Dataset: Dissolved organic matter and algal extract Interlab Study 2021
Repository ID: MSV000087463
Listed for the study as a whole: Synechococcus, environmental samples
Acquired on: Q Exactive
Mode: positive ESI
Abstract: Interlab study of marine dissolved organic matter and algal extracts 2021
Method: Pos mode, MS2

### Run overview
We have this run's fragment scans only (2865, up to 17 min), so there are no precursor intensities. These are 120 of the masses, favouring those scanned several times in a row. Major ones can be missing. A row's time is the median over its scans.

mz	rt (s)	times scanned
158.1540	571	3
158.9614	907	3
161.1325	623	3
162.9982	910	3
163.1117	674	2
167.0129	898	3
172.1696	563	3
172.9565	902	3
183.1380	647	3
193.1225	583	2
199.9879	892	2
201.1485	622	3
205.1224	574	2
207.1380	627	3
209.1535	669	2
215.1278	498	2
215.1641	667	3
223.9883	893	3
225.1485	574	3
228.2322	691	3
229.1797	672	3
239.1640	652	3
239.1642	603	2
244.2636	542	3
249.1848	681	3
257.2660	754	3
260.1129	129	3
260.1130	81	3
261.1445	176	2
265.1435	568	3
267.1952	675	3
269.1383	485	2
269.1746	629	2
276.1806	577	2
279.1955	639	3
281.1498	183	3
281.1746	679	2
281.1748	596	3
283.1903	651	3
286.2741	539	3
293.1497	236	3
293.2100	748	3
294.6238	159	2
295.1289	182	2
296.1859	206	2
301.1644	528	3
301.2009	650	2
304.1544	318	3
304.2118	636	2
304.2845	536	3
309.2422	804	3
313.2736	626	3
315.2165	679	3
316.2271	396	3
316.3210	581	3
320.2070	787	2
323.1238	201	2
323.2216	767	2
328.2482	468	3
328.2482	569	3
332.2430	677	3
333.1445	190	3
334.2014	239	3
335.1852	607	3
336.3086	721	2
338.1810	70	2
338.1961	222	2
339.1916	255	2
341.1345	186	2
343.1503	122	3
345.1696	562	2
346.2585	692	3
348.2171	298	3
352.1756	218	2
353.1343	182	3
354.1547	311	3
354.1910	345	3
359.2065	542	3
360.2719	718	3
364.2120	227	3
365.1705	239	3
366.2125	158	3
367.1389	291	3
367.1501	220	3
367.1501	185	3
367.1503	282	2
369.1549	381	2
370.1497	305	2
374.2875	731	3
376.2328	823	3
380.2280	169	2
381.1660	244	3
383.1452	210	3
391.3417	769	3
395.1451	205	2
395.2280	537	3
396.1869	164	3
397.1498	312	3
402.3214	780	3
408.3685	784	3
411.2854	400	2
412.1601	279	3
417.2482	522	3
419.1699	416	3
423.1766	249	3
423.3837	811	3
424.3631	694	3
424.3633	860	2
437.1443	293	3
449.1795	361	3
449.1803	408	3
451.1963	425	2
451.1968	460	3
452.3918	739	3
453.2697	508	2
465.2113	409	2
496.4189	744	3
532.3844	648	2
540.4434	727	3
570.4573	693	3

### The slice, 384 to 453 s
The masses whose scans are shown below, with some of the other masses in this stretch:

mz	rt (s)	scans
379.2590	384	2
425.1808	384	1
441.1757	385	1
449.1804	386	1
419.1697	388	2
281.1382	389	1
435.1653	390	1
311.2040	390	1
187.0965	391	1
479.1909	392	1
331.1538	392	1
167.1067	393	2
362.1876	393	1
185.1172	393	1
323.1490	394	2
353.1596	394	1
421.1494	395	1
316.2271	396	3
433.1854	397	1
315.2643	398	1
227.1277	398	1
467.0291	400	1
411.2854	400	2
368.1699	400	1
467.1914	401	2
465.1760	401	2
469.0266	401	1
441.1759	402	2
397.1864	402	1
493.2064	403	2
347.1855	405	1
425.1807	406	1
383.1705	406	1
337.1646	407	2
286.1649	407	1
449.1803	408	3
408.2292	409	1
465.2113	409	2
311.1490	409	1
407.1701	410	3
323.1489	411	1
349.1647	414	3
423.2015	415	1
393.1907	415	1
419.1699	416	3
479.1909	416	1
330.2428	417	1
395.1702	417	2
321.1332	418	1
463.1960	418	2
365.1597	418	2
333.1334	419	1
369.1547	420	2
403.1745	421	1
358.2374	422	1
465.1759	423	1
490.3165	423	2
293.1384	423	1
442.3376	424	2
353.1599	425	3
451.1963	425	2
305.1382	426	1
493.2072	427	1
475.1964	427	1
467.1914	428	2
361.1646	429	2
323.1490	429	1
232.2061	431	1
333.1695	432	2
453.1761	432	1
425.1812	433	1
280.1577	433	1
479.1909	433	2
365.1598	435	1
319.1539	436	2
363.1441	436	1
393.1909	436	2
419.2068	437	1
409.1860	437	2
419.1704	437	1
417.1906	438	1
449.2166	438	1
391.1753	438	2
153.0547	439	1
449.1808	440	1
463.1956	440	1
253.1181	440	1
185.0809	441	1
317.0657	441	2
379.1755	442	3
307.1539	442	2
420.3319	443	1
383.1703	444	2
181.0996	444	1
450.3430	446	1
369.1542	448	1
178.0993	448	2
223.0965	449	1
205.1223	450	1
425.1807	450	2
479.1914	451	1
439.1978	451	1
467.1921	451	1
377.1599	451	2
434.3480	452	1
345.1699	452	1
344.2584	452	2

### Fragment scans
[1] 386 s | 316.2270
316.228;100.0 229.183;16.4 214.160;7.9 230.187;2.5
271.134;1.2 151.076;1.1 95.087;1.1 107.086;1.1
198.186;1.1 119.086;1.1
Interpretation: Ion formula C20H30NO2+; adduct and structure open. (p = 0.91).
Fragment ions: 95.087 C7H11+ | 107.086 C8H11+ | 119.086 C9H11+ loss of C11H19NO2 | 151.076 C9H11O2+ loss of C11H19N | 198.186 C12H24NO+ loss of C8H6O | 214.160 C15H20N+ loss of C5H10O2 | 229.183 C16H23N+• | 316.228 C20H30NO2+ (precursor)

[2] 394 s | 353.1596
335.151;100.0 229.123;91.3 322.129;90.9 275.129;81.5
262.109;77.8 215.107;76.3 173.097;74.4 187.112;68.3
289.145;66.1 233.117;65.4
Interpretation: Ion C18H25O7+, likely [M+H]+ of C18H24O7; structure open. (p = 0.92).
Fragment ions: 173.097 C12H13O+ loss of C6H12O6 | 187.112 C13H15O+ loss of C5H10O6 | 215.107 C14H15O2+ loss of C4H10O5 | 229.123 C15H17O2+ loss of C3H8O5 | 275.129 C16H19O4+ loss of C2H6O3 | 289.145 C17H21O4+ loss of CH2O2 + H2O | 335.151 C18H23O6+ loss of H2O

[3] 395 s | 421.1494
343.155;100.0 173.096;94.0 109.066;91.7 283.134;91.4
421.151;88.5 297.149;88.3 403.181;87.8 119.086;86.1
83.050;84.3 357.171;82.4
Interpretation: Ion formula probably C21H25O9+. (p = 0.56).
Fragment ions: 83.050 C5H7O+ | 109.066 C7H9O+ | 119.086 C9H11+ | 173.096 C12H13O+ | 283.134 C18H19O3+ loss of C3H6O6 | 343.155 C20H23O5+ loss of CH2O4 | 421.151 C21H25O9+ (precursor)

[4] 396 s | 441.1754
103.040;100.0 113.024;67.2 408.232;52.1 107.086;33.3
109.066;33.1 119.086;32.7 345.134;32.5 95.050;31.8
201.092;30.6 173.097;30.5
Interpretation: Ion C21H29O10+, likely [M+H]+ of C21H28O10; structure open. (p = 0.92).
Fragment ions: 95.050 C6H7O+ | 103.040 C4H7O3+ | 107.086 C8H11+ | 109.066 C7H9O+ | 113.024 C5H5O3+ | 119.086 C9H11+ | 173.097 C12H13O+ | 201.092 C13H13O2+

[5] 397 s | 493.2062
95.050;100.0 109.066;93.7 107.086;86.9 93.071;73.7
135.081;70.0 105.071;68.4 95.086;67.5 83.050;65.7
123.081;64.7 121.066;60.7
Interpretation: Ion C25H33O10+, likely [M+H]+ of C25H32O10; structure open. (p = 0.81).
Fragment ions: 83.050 C5H7O+ | 93.071 C7H9+ | 95.050 C6H7O+ | 95.086 C7H11+ | 105.071 C8H9+ | 107.086 C8H11+ | 109.066 C7H9O+ | 121.066 C8H9O+

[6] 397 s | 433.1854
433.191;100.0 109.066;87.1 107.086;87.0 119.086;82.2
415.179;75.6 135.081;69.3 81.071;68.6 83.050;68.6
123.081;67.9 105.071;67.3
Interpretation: Ion C23H29O8+, likely [M+H]+ of C23H28O8; structure open. (p = 0.77).
Fragment ions: 81.071 C6H9+ | 83.050 C5H7O+ | 105.071 C8H9+ | 107.086 C8H11+ | 109.066 C7H9O+ | 119.086 C9H11+ | 433.191 C23H29O8+ (precursor)

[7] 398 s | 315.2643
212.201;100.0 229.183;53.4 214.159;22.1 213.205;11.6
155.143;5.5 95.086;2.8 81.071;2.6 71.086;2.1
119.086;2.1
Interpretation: Ion formula C17H35N2O3+; adduct and structure open. (p = 0.95).
Ranked candidates for C17H34N2O3 [M+H]+: 2-[3-(decanoylamino)propyl-dimethylazaniumyl]acetate, CCCCCCCCCC(=O)NCCC[N+](C)(C)CC(=O)[O-] 0.43 | none of these 0.57
Fragment ions: 155.143 C10H19O+ loss of C7H16N2O2 | 212.201 C13H26NO+ loss of C4H9NO2 | 229.183 C16H23N+•

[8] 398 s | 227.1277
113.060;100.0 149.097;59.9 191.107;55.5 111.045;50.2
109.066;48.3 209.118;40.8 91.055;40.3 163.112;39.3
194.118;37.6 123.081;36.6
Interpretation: Ion C12H19O4+, likely [M+H]+ of C12H18O4; structure open. (p = 0.95).
Fragment ions: 91.055 C7H7+ loss of C5H12O4 | 109.066 C7H9O+ loss of C5H10O3 | 111.045 C6H7O2+ loss of C6H12O2 | 113.060 C6H9O2+ loss of C6H10O2 | 149.097 C10H13O+ loss of C2H6O3 | 163.112 C11H15O+ loss of CH2O2 + H2O | 191.107 C12H15O2+ loss of 2 H2O | 209.118 C12H17O3+ loss of H2O

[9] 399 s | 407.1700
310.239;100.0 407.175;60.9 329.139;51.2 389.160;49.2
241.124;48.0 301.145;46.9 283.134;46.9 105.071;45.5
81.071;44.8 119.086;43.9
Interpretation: Ion C21H27O8+, likely [M+H]+ of C21H26O8; structure open. (p = 0.84).
Fragment ions: 81.071 C6H9+ | 105.071 C8H9+ | 119.086 C9H11+ | 241.124 C16H17O2+ loss of C5H10O6 | 283.134 C18H19O3+ loss of C3H8O5 | 301.145 C18H21O4+ loss of C3H6O4 | 329.139 C19H21O5+ loss of C2H6O3 | 407.175 C21H27O8+ (precursor)

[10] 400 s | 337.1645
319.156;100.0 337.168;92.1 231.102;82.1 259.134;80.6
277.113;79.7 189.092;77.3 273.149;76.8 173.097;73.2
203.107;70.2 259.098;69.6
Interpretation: Ion C18H25O6+, likely [M+H]+ of C18H24O6; structure open. (p = 0.91).
Fragment ions: 173.097 C12H13O+ loss of C6H12O5 | 189.092 C12H13O2+ loss of C6H12O4 | 203.107 C13H15O2+ loss of C5H10O4 | 259.098 C15H15O4+ | 259.134 C16H19O3+ loss of C2H6O3 | 273.149 C17H21O3+ loss of CH2O2 + H2O | 319.156 C18H23O5+ loss of H2O | 337.168 C18H25O6+ (precursor)

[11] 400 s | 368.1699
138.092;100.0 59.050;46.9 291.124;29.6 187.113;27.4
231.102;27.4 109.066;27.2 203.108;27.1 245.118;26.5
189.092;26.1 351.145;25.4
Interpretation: Ion formula probably C18H26NO7+. (p = 0.88).
Fragment ions: 59.050 C3H7O+ | 109.066 C7H9O+ | 138.092 C8H12NO+ | 187.113 C13H15O+ loss of C5H11NO6 | 189.092 C12H13O2+ loss of C6H13NO5 | 203.108 C13H15O2+ loss of C5H11NO5 | 231.102 C14H15O3+ loss of C4H11NO4 | 291.124 C16H19O5+ loss of C2H7NO2

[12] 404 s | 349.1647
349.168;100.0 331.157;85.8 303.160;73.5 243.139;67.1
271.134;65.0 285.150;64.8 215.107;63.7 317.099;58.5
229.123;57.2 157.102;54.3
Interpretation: Ion formula C19H25O6+; adduct and structure open. (p = 1.00).
Fragment ions: 157.102 C12H13+ loss of C7H12O6 | 215.107 C14H15O2+ loss of C5H10O4 | 243.139 C16H19O2+ loss of C3H6O4 | 271.134 C17H19O3+ loss of C2H6O3 | 285.150 C18H21O3+ loss of CH2O2 + H2O | 303.160 C18H23O4+ loss of CH2O2 | 331.157 C19H23O5+ loss of H2O | 349.168 C19H25O6+ (precursor)

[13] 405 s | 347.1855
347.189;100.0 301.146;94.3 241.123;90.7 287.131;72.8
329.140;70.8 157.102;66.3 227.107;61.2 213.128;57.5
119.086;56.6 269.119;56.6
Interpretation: Ion formula C20H27O5+; adduct and structure open. (p = 1.00).
Fragment ions: 119.086 C9H11+ | 157.102 C12H13+ loss of C8H14O5 | 213.128 C15H17O+ loss of C5H10O4 | 227.107 C15H15O2+ loss of C5H12O3 | 269.119 C17H17O3+ | 301.146 C18H21O4+ loss of C2H6O | 347.189 C20H27O5+ (precursor)

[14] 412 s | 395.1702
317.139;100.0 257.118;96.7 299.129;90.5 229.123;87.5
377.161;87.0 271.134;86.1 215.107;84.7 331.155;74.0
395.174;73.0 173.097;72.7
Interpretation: Ion C20H27O8+, likely [M+H]+ of C20H26O8; structure open. (p = 0.95).
Fragment ions: 173.097 C12H13O+ | 215.107 C14H15O2+ loss of C6H12O6 | 229.123 C15H17O2+ loss of C5H10O6 | 395.174 C20H27O8+ (precursor)

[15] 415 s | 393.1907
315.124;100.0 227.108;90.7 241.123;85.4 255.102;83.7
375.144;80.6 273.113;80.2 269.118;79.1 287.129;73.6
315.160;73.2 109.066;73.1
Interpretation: Ion C21H29O7+, likely [M+H]+ of C21H28O7; structure open. (p = 0.83).
Fragment ions: 109.066 C7H9O+ | 227.108 C15H15O2+ loss of C6H14O5 | 241.123 C16H17O2+ loss of C5H12O5 | 273.113 C16H17O4+ loss of C5H12O3 | 287.129 C17H19O4+ loss of C4H10O3

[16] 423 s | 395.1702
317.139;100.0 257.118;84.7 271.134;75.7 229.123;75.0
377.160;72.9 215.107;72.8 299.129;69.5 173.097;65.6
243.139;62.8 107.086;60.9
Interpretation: Ion C20H27O8+, likely [M+H]+ of C20H26O8; structure open. (p = 0.95).
Fragment ions: 107.086 C8H11+ | 173.097 C12H13O+ | 215.107 C14H15O2+ loss of C6H12O6 | 229.123 C15H17O2+ loss of C5H10O6 | 243.139 C16H19O2+ loss of C4H8O6 | 257.118 C16H17O3+ loss of C4H10O5

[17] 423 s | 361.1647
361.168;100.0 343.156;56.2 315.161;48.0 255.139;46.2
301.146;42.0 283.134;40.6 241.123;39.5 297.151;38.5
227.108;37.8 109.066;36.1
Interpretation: Ion C20H25O6+, likely [M+H]+ of C20H24O6; structure open. (p = 0.85).
Fragment ions: 109.066 C7H9O+ | 227.108 C15H15O2+ loss of C5H10O4 | 241.123 C16H17O2+ loss of C4H8O4 | 255.139 C17H19O2+ loss of C3H6O4 | 283.134 C18H19O3+ loss of C2H6O3 | 297.151 C19H21O3+ loss of CH2O2 + H2O | 301.146 C18H21O4+ loss of C2H4O2 | 315.161 C19H23O4+ loss of CH2O2 | 343.156 C20H23O5+ loss of H2O | 361.168 C20H25O6+ (precursor)

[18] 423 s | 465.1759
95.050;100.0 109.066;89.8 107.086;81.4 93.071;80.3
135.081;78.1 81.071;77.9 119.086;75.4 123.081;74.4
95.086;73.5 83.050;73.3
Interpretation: Ion C23H29O10+, likely [M+H]+ of C23H28O10; structure open. (p = 0.85).
Fragment ions: 81.071 C6H9+ | 83.050 C5H7O+ | 93.071 C7H9+ | 95.050 C6H7O+ | 95.086 C7H11+ | 107.086 C8H11+ | 109.066 C7H9O+ | 119.086 C9H11+

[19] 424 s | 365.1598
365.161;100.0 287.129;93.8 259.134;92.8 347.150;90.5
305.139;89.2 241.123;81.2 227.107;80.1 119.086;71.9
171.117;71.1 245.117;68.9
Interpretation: Ion C19H25O7+, likely [M+H]+ of C19H24O7; structure open. (p = 0.84).
Fragment ions: 119.086 C9H11+ | 171.117 C13H15+ loss of C6H10O7 | 227.107 C15H15O2+ loss of C4H10O5 | 241.123 C16H17O2+ loss of C3H8O5 | 259.134 C16H19O3+ loss of C3H6O4 | 287.129 C17H19O4+ loss of C2H6O3 | 305.139 C17H21O5+ loss of C2H4O2 | 365.161 C19H25O7+ (precursor)

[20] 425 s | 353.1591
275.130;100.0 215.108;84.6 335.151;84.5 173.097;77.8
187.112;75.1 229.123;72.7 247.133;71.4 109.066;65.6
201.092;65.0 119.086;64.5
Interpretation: Ion C18H25O7+, likely [M+H]+ of C18H24O7; structure open. (p = 0.87).
Fragment ions: 109.066 C7H9O+ | 119.086 C9H11+ | 173.097 C12H13O+ loss of C6H12O6 | 187.112 C13H15O+ loss of C5H10O6 | 201.092 C13H13O2+ loss of C5H12O5 | 215.108 C14H15O2+ loss of C4H10O5 | 229.123 C15H17O2+ loss of C3H8O5 | 275.130 C16H19O4+ loss of C2H6O3 | 335.151 C18H23O6+ loss of H2O

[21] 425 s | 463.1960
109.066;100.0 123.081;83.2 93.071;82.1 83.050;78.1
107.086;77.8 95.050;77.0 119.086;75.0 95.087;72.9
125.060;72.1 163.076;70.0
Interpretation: Ion C24H31O9+, likely [M+H]+ of C24H30O9; structure open. (p = 0.70).
Fragment ions: 83.050 C5H7O+ | 93.071 C7H9+ | 95.050 C6H7O+ | 95.087 C7H11+ | 107.086 C8H11+ | 109.066 C7H9O+ | 119.086 C9H11+ | 125.060 C7H9O2+ | 163.076 C10H11O2+

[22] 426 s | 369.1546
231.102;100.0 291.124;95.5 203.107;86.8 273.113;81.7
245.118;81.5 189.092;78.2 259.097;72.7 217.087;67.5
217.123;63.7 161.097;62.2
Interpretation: Ion C18H25O8+, likely [M+H]+ of C18H24O8; structure open. (p = 0.89).
Fragment ions: 161.097 C11H13O+ | 189.092 C12H13O2+ loss of C6H12O6 | 203.107 C13H15O2+ loss of C5H10O6 | 217.087 C13H13O3+ loss of C5H12O5 | 231.102 C14H15O3+ loss of C4H10O5 | 245.118 C15H17O3+ loss of C3H8O5 | 259.097 C15H15O4+ | 273.113 C16H17O4+ | 291.124 C16H19O5+ loss of C2H6O3

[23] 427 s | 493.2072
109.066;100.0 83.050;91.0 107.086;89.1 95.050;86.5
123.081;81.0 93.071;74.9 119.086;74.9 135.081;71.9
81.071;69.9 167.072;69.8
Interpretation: Ion C25H33O10+, likely [M+H]+ of C25H32O10; structure open. (p = 0.81).
Fragment ions: 81.071 C6H9+ | 83.050 C5H7O+ | 93.071 C7H9+ | 95.050 C6H7O+ | 107.086 C8H11+ | 109.066 C7H9O+ | 119.086 C9H11+ | 167.072 C9H11O3+

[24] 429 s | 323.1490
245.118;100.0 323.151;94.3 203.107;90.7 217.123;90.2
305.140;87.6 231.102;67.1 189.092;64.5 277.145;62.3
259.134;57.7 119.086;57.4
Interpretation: Ion C17H23O6+, likely [M+H]+ of C17H22O6; structure open. (p = 0.89).
Fragment ions: 119.086 C9H11+ | 189.092 C12H13O2+ loss of C5H10O4 | 203.107 C13H15O2+ loss of C4H8O4 | 217.123 C14H17O2+ loss of C3H6O4 | 245.118 C15H17O3+ loss of C2H6O3 | 259.134 C16H19O3+ loss of CH2O2 + H2O | 277.145 C16H21O4+ loss of CH2O2 | 305.140 C17H21O5+ loss of H2O | 323.151 C17H23O6+ (precursor)

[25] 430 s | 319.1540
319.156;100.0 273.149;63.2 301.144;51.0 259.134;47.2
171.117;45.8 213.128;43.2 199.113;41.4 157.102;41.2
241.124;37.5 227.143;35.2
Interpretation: Ion formula C18H23O5+; adduct and structure open. (p = 1.00).
Fragment ions: 157.102 C12H13+ loss of C6H10O5 | 171.117 C13H15+ loss of C5H8O5 | 199.113 C14H15O+ loss of C4H8O4 | 213.128 C15H17O+ loss of C3H6O4 | 241.124 C16H17O2+ loss of C2H6O3 | 259.134 C16H19O3+ loss of C2H4O2 | 319.156 C18H23O5+ (precursor)

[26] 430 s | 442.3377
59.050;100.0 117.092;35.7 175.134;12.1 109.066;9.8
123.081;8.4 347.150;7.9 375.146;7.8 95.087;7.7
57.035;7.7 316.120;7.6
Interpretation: Low-mass fragments fit 117.092 C6H13O2+, 109.066 C7H9O+, 95.087 C7H11+.

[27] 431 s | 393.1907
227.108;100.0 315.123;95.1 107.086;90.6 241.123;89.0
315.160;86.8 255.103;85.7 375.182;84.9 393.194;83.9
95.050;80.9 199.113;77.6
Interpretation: Ion C21H29O7+, likely [M+H]+ of C21H28O7; structure open. (p = 0.84).
Fragment ions: 95.050 C6H7O+ | 107.086 C8H11+ | 199.113 C14H15O+ loss of C7H14O6 | 227.108 C15H15O2+ loss of C6H14O5 | 241.123 C16H17O2+ loss of C5H12O5 | 315.160 C19H23O4+ loss of C2H6O3 | 375.182 C21H27O6+ loss of H2O | 393.194 C21H29O7+ (precursor)

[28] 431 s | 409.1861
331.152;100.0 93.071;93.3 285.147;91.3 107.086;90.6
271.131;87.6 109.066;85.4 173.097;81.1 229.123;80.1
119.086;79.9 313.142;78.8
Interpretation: Ion C21H29O8+, likely [M+H]+ of C21H28O8; structure open. (p = 0.94).
Fragment ions: 93.071 C7H9+ | 107.086 C8H11+ | 109.066 C7H9O+ | 119.086 C9H11+ | 173.097 C12H13O+

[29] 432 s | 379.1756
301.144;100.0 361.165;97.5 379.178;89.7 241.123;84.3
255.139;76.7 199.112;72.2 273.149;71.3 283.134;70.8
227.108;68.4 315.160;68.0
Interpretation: Ion C20H27O7+, likely [M+H]+ of C20H26O7; structure open. (p = 0.88).
Fragment ions: 199.112 C14H15O+ loss of C6H12O6 | 227.108 C15H15O2+ loss of C5H12O5 | 241.123 C16H17O2+ loss of C4H10O5 | 273.149 C17H21O3+ loss of C3H6O4 | 301.144 C18H21O4+ loss of C2H6O3 | 379.178 C20H27O7+ (precursor)

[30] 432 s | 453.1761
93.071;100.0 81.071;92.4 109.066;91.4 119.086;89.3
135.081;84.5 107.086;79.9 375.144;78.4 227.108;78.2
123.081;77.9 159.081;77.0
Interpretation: Ion formula probably C22H29O10+. (p = 0.72).
Fragment ions: 81.071 C6H9+ | 93.071 C7H9+ | 107.086 C8H11+ | 109.066 C7H9O+ | 119.086 C9H11+ | 159.081 C11H11O+ | 227.108 C15H15O2+

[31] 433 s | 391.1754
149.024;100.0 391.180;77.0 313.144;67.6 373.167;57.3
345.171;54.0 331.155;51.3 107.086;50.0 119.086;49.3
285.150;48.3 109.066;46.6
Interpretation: Ion C21H27O7+, likely [M+H]+ of C21H26O7; structure open. (p = 0.71).
Fragment ions: 107.086 C8H11+ | 109.066 C7H9O+ | 119.086 C9H11+ | 149.024 C8H5O3+ | 285.150 C18H21O3+ loss of C3H6O4 | 331.155 C19H23O5+ loss of C2H4O2 | 373.167 C21H25O6+ loss of H2O | 391.180 C21H27O7+ (precursor)

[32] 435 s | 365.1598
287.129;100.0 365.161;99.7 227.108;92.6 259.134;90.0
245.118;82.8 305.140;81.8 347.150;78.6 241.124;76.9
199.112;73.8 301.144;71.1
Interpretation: Ion C19H25O7+, likely [M+H]+ of C19H24O7; structure open. (p = 0.84).
Fragment ions: 199.112 C14H15O+ loss of C5H10O6 | 227.108 C15H15O2+ loss of C4H10O5 | 241.124 C16H17O2+ loss of C3H8O5 | 287.129 C17H19O4+ loss of C2H6O3 | 305.140 C17H21O5+ loss of C2H4O2 | 365.161 C19H25O7+ (precursor)

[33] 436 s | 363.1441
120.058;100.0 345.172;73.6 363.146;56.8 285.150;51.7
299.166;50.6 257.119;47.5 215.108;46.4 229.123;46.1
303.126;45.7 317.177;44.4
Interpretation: Ion C19H23O7+, likely [M+H]+ of C19H22O7; structure open. (p = 0.88).
Ranked candidates for C19H22O7 [M+H]+: Nagilactone C, CC(C)c1oc(=O)cc2c1C(O)C1OC(=O)C3(C)C(O)C4OC4C2(C)C13 0.12 | CC1C(=O)OC2CC34C5OC(=O)C3(OC3OC(=O)C(C)C34C(C)C5C)C21 0.04 | none of these 0.84
Fragment ions: 120.058 C8H8O+• | 215.108 C14H15O2+ loss of C5H8O5 | 257.119 C16H17O3+ loss of C3H6O4 | 285.150 C18H21O3+ loss of CH2O4 | 363.146 C19H23O7+ (precursor)

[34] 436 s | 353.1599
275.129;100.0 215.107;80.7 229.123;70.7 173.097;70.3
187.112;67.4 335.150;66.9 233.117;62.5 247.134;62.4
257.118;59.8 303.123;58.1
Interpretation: Ion C18H25O7+, likely [M+H]+ of C18H24O7; structure open. (p = 0.87).
Fragment ions: 173.097 C12H13O+ loss of C6H12O6 | 187.112 C13H15O+ loss of C5H10O6 | 215.107 C14H15O2+ loss of C4H10O5 | 229.123 C15H17O2+ loss of C3H8O5 | 247.134 C15H19O3+ loss of C3H6O4 | 257.118 C16H17O3+ | 275.129 C16H19O4+ loss of C2H6O3

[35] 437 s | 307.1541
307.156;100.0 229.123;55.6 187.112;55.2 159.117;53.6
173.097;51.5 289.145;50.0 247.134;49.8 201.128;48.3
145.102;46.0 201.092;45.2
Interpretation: Ion C17H23O5+, likely [M+H]+ of C17H22O5; structure open. (p = 0.77).
Fragment ions: 159.117 C12H15+ loss of C5H8O5 | 173.097 C12H13O+ loss of C5H10O4 | 187.112 C13H15O+ loss of C4H8O4 | 201.092 C13H13O2+ loss of C4H10O3 | 201.128 C14H17O+ loss of C3H6O4 | 229.123 C15H17O2+ loss of C2H6O3 | 247.134 C15H19O3+ loss of C2H4O2 | 289.145 C17H21O4+ loss of H2O | 307.156 C17H23O5+ (precursor)

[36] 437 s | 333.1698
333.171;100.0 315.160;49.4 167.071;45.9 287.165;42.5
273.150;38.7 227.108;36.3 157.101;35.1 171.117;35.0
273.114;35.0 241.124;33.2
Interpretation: Ion formula C19H25O5+; adduct and structure open. (p = 1.00).
Fragment ions: 157.101 C12H13+ loss of C7H12O5 | 167.071 C9H11O3+ loss of C10H14O2 | 171.117 C13H15+ loss of C6H10O5 | 227.108 C15H15O2+ loss of C4H10O3 | 241.124 C16H17O2+ loss of C3H8O3 | 273.114 C16H17O4+ loss of C3H8O | 273.150 C17H21O3+ loss of C2H4O2 | 287.165 C18H23O3+ loss of CH2O2 | 333.171 C19H25O5+ (precursor)

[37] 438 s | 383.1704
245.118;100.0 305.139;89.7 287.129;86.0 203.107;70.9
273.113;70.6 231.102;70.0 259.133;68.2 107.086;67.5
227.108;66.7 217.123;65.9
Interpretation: Ion C19H27O8+, likely [M+H]+ of C19H26O8; structure open. (p = 0.89).
Fragment ions: 107.086 C8H11+ | 203.107 C13H15O2+ loss of C6H12O6 | 217.123 C14H17O2+ loss of C5H10O6 | 231.102 C14H15O3+ loss of C5H12O5 | 245.118 C15H17O3+ loss of C4H10O5 | 273.113 C16H17O4+ | 287.129 C17H19O4+ | 305.139 C17H21O5+ loss of C2H6O3

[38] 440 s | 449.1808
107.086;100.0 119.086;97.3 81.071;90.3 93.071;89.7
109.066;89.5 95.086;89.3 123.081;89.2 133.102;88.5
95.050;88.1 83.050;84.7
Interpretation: Ion C23H29O9+, likely [M+H]+ of C23H28O9; structure open. (p = 0.82).
Fragment ions: 81.071 C6H9+ | 83.050 C5H7O+ | 93.071 C7H9+ | 95.050 C6H7O+ | 95.086 C7H11+ | 107.086 C8H11+ | 109.066 C7H9O+ | 119.086 C9H11+

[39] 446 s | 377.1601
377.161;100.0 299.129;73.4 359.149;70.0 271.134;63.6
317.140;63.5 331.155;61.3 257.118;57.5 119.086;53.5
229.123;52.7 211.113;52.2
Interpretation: Ion formula C20H25O7+; adduct and structure open. (p = 1.00).
Fragment ions: 119.086 C9H11+ | 211.113 C15H15O+ loss of C5H10O6 | 257.118 C16H17O3+ loss of C4H8O4 | 271.134 C17H19O3+ loss of C3H6O4 | 317.140 C18H21O5+ loss of C2H4O2 | 377.161 C20H25O7+ (precursor)

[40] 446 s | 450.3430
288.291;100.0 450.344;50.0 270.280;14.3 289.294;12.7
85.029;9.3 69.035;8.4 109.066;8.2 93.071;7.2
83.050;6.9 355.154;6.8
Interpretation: Low-mass fragments fit 109.066 C7H9O+, 93.071 C7H9+, 85.029 C4H5O2+.

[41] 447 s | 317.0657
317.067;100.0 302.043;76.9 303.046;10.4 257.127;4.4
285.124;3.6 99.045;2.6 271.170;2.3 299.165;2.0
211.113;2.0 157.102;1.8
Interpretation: Ion formula C16H13O7+; adduct and structure open.

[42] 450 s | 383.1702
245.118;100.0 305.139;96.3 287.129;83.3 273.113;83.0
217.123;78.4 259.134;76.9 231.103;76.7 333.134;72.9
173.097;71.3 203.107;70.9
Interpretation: Ion C19H27O8+, likely [M+H]+ of C19H26O8; structure open. (p = 0.90).
Fragment ions: 173.097 C12H13O+ | 203.107 C13H15O2+ loss of C6H12O6 | 217.123 C14H17O2+ loss of C5H10O6 | 231.103 C14H15O3+ loss of C5H12O5 | 245.118 C15H17O3+ loss of C4H10O5 | 259.134 C16H19O3+ loss of C3H8O5 | 287.129 C17H19O4+ | 305.139 C17H21O5+ loss of C2H6O3

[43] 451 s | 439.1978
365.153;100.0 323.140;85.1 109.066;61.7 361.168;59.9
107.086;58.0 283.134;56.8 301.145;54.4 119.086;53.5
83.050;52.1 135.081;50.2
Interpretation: Ion formula probably C22H31O9+. Another ion of the same compound would help confirm this. (p = 0.75).
Fragment ions: 83.050 C5H7O+ | 107.086 C8H11+ | 109.066 C7H9O+ | 119.086 C9H11+ | 301.145 C18H21O4+ loss of C4H10O5 | 361.168 C20H25O6+ loss of C2H6O3

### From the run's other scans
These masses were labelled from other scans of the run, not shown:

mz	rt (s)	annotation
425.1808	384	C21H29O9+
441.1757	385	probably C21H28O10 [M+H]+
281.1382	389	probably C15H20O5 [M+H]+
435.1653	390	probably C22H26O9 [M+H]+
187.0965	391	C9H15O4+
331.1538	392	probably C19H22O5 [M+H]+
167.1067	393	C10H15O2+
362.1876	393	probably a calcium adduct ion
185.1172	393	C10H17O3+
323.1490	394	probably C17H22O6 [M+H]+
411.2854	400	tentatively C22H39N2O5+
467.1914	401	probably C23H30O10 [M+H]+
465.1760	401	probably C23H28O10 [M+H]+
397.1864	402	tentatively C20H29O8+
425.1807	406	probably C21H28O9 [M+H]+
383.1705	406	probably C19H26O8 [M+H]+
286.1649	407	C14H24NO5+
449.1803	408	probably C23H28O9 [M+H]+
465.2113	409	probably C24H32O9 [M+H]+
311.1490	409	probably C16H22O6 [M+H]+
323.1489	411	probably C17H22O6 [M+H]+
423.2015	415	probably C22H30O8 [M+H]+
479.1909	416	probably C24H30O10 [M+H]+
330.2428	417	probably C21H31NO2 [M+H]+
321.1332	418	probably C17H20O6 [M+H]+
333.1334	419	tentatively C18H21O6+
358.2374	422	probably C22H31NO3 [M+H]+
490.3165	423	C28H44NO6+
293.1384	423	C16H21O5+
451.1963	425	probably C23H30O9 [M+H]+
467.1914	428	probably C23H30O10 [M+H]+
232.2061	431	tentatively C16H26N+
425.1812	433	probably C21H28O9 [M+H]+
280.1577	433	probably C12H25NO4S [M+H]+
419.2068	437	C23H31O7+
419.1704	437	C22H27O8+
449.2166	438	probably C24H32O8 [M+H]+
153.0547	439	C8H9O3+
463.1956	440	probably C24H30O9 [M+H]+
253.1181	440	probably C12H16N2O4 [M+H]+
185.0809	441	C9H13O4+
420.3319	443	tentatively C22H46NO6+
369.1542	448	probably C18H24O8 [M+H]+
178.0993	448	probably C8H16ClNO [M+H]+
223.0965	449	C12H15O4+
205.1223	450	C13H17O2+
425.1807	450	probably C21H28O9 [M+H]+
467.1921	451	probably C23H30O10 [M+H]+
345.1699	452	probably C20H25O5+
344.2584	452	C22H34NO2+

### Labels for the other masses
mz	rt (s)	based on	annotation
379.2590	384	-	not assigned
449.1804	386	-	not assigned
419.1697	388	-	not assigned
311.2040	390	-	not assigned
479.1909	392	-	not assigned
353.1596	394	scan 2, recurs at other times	probably C18H24O7 [M+H]+ (perhaps background, or a peak's tail)
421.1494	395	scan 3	tentatively C21H25O9+
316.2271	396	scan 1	C20H30NO2+
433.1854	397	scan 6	probably C23H28O8 [M+H]+
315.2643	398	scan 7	C17H35N2O3+
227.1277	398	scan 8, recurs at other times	probably C12H18O4 [M+H]+ (perhaps background, or a peak's tail)
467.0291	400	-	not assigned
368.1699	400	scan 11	tentatively C18H26NO7+
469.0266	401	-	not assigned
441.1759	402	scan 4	probably C21H28O10 [M+H]+
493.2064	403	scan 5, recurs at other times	probably C25H32O10 [M+H]+ (perhaps background, or a peak's tail)
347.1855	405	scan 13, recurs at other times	C20H27O5+ (perhaps background, or a peak's tail)
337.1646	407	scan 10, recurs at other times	probably C18H24O6 [M+H]+ (perhaps background, or a peak's tail)
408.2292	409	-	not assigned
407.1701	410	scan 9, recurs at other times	probably C21H26O8 [M+H]+ (perhaps background, or a peak's tail)
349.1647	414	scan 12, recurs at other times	C19H25O6+ (perhaps background, or a peak's tail)
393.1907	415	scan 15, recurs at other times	probably C21H28O7 [M+H]+ (perhaps background, or a peak's tail)
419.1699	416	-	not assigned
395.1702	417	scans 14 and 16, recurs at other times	probably C20H26O8 [M+H]+ (perhaps background, or a peak's tail)
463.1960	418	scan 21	probably C24H30O9 [M+H]+
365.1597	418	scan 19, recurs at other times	probably C19H24O7 [M+H]+ (perhaps background, or a peak's tail)
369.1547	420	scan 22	probably C18H24O8 [M+H]+
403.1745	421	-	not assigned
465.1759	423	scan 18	probably C23H28O10 [M+H]+
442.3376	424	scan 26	not assigned
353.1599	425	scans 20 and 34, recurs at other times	probably C18H24O7 [M+H]+ (perhaps background, or a peak's tail)
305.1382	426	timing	probably [M+H-H2O]+ of the molecule that gives 323.1490 (C17H22O6)
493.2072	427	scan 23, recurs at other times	probably C25H32O10 [M+H]+ (perhaps background, or a peak's tail)
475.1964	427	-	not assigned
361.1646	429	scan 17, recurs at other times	probably C20H24O6 [M+H]+ (perhaps background, or a peak's tail)
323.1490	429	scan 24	probably C17H22O6 [M+H]+
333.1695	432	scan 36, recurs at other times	C19H25O5+ (perhaps background, or a peak's tail)
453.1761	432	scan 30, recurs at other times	tentatively C22H29O10+ (perhaps background, or a peak's tail)
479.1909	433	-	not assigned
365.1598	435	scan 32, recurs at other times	probably C19H24O7 [M+H]+ (perhaps background, or a peak's tail)
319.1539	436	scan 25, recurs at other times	C18H23O5+ (perhaps background, or a peak's tail)
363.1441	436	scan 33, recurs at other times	probably C19H22O7 [M+H]+ (perhaps background, or a peak's tail)
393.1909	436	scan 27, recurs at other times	probably C21H28O7 [M+H]+ (perhaps background, or a peak's tail)
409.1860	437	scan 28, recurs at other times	probably C21H28O8 [M+H]+ (perhaps background, or a peak's tail)
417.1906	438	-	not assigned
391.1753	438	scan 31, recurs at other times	probably C21H26O7 [M+H]+ (perhaps background, or a peak's tail)
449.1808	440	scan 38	probably C23H28O9 [M+H]+
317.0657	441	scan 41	probably C16H13O7+
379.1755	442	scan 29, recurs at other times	probably C20H26O7 [M+H]+ (perhaps background, or a peak's tail)
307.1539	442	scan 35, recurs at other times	probably C17H22O5 [M+H]+ (perhaps background, or a peak's tail)
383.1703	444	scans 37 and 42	probably C19H26O8 [M+H]+
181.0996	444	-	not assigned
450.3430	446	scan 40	not assigned
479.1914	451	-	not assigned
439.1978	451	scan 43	tentatively C22H31O9+
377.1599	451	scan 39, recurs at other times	C20H25O7+ (perhaps background, or a peak's tail)
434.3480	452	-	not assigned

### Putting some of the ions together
- At 429 s, 2 masses probably come from one molecule, C17H22O6: 323.1490 [M+H]+ and 305.1382 [M+H-H2O]+.